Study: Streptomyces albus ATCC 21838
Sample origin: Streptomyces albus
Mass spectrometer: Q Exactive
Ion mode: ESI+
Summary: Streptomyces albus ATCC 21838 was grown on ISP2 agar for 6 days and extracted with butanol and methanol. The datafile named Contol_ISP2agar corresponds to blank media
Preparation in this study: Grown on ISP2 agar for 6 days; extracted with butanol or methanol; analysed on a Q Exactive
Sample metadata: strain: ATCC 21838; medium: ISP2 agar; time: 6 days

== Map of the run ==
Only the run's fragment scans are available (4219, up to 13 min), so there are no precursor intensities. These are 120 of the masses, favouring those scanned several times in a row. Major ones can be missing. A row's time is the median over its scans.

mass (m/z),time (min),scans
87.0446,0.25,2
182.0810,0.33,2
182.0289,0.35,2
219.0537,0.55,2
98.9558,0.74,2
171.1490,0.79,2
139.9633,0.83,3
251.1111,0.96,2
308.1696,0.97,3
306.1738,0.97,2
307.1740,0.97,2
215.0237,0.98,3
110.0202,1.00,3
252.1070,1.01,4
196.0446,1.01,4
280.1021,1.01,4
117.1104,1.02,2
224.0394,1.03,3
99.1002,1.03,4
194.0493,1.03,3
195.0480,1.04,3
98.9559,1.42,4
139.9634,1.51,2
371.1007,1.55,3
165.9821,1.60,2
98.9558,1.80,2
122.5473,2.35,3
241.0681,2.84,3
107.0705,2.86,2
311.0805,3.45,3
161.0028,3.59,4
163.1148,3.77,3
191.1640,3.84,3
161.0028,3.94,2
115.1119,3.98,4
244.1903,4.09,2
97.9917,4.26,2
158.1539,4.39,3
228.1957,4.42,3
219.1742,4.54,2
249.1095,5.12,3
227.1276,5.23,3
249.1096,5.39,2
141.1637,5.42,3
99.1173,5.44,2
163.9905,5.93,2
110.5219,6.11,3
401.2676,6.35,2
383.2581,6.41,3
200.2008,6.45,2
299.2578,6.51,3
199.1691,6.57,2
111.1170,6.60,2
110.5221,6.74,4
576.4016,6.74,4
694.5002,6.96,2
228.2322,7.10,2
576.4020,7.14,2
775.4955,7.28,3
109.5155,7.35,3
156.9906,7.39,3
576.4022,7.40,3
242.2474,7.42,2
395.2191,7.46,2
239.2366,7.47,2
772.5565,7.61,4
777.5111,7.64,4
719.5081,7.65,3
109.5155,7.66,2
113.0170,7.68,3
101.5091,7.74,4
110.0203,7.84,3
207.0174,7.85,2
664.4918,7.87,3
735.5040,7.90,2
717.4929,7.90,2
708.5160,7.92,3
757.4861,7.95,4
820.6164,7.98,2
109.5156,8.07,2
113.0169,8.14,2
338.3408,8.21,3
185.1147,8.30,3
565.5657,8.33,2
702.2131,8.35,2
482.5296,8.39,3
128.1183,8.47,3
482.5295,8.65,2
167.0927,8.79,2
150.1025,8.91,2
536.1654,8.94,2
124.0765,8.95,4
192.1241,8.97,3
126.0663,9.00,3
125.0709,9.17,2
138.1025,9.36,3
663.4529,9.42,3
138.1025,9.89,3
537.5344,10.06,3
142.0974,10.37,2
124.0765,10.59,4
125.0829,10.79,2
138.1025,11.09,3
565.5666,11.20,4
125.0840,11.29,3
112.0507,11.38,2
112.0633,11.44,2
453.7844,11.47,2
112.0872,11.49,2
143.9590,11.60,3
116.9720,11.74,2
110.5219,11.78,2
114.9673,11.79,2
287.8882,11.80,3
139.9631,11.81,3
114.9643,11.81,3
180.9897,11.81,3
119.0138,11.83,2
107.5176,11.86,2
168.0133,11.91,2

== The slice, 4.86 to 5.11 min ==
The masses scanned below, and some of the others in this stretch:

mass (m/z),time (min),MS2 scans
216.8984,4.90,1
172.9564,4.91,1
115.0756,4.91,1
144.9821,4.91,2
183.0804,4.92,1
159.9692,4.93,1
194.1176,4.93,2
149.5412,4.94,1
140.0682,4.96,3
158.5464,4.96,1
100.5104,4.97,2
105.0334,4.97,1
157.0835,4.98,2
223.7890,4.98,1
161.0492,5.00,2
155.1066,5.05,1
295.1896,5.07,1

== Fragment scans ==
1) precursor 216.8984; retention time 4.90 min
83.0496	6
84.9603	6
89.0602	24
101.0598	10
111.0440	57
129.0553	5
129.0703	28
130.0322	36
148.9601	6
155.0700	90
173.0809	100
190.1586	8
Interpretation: No confident formula. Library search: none.

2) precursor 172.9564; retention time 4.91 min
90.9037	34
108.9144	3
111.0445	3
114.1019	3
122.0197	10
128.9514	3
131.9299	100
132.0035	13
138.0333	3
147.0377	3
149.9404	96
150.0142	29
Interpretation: Likely inorganic or metal-containing ion. Estimated probability 0.80.

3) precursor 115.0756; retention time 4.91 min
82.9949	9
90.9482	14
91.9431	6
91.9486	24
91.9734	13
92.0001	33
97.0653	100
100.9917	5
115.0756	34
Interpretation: Tentative composition C6H11O2+. The call may need more than this one scan. Estimated probability 0.74.
Peak formulas, by exact mass: 115.0756 = C6H11O2+ precursor; 97.0653 = C6H9O+ (loss of H2O)
Structure candidates for C6H10O2 [M+H]+, most likely first: 2-Hexenoic acid, CCCC=CC(=O)O 8%; Hexane-2,5-dione, CC(=O)CCC(C)=O 4%; not listed 88%

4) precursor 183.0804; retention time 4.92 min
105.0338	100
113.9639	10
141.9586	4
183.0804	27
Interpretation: [M+H]+ of C13H10O: Benzophenone, O=C(c1ccccc1)c1ccccc1. Estimated probability 0.94. Class: Benzene and substituted derivatives.
Peak formulas, by exact mass: 183.0804 = C13H11O+ precursor; 105.0338 = C7H5O+ benzoyl
Structure candidates for C13H10O [M+H]+, most likely first: Benzophenone, O=C(c1ccccc1)c1ccccc1 94%; not listed 6%

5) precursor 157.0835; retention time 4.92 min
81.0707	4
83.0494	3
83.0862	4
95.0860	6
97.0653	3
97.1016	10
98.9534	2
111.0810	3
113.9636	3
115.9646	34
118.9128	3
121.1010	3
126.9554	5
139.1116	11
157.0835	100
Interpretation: By mass alone: 83.0494 C5H7O+. No confident formula. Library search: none.

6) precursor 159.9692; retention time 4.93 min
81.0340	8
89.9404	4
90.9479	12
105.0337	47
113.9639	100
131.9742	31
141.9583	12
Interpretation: Likely inorganic or metal-containing ion. Estimated probability 0.80.

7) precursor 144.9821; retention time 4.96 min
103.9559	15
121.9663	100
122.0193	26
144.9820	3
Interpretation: Likely inorganic or metal-containing ion. Estimated probability 0.80.

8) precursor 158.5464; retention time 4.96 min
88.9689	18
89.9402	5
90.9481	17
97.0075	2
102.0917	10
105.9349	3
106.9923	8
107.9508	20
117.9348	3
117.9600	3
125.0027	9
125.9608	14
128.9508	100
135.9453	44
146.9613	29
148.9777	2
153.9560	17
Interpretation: Likely inorganic or metal-containing ion. Estimated probability 0.80.

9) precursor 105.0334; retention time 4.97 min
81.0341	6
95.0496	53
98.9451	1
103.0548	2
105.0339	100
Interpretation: Tentative composition C7H5O+. May be an in-source fragment.

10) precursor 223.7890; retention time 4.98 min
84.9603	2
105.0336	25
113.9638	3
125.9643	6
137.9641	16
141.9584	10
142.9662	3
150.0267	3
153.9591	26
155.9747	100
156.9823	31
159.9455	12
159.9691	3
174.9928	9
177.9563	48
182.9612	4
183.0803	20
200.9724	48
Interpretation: Likely inorganic or metal-containing ion. Estimated probability 0.65.

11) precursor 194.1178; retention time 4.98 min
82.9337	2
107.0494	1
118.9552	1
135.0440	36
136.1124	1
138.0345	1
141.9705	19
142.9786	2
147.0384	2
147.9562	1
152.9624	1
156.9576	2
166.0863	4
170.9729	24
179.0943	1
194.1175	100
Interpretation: Tentative composition C11H16NO2+. A better scan would help confirm this.

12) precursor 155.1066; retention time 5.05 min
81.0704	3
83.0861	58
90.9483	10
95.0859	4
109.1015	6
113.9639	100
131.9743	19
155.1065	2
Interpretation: The ion is C9H15O2+. Much of the strong signal is not assigned to this ion.

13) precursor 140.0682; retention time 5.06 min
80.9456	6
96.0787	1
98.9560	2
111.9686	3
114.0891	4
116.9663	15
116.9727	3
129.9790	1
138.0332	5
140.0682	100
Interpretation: Likely inorganic or metal-containing ion. Estimated probability 0.80.

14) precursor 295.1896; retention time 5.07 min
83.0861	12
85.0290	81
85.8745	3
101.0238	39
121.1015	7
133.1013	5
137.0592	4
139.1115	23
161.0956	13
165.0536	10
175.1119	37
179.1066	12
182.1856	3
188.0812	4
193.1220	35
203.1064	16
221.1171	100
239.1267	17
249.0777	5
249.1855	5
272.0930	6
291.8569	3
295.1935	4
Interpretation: Ion C17H27O4+, likely [M+H]+ of C17H26O4; structure open. Estimated probability 0.87.
Peak formulas, by exact mass: 295.1935 = C17H27O4+ precursor; 249.1855 = C16H25O2+ (loss of CH2O2); 221.1171 = C13H17O3+ (loss of C4H10O); 193.1220 = C12H17O2+; 179.1066 = C11H15O2+; 175.1119 = C12H15O+; 161.0956 = C11H13O+; 139.1115 = C9H15O+; 137.0592 = C8H9O2+; 133.1013 = C10H13+; 121.1015 = C9H13+; 101.0238 = C4H5O3+; 85.0290 = C4H5O2+; 83.0861 = C6H11+

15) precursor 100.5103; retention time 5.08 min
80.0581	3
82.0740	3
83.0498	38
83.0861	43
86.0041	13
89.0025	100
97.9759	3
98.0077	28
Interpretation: No confident formula. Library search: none.

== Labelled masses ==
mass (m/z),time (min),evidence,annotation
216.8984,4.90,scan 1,unknown
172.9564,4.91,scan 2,probably an inorganic or metal-containing ion
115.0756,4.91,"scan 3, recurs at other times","tentatively C6H11O2+ (perhaps background, or a peak's tail)"
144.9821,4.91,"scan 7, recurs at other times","probably an inorganic or metal-containing ion (perhaps background, or a peak's tail)"
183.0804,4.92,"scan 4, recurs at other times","Benzophenone, C13H10O [M+H]+, usually a lab contaminant (perhaps background, or a peak's tail)"
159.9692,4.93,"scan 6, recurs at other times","probably an inorganic or metal-containing ion (perhaps background, or a peak's tail)"
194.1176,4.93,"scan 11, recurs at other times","tentatively C11H16NO2+ (perhaps background, or a peak's tail)"
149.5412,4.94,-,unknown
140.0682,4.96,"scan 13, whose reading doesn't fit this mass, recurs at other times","unknown (perhaps background, or a peak's tail)"
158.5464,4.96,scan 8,probably an inorganic or metal-containing ion
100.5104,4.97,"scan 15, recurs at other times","unknown (perhaps background, or a peak's tail)"
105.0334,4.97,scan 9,tentatively C7H5O+
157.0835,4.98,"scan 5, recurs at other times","unknown (perhaps background, or a peak's tail)"
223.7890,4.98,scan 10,probably an inorganic or metal-containing ion
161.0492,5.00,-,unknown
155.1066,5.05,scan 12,probably C9H15O2+ (the spectrum may be mixed)
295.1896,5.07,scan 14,probably C17H26O4 [M+H]+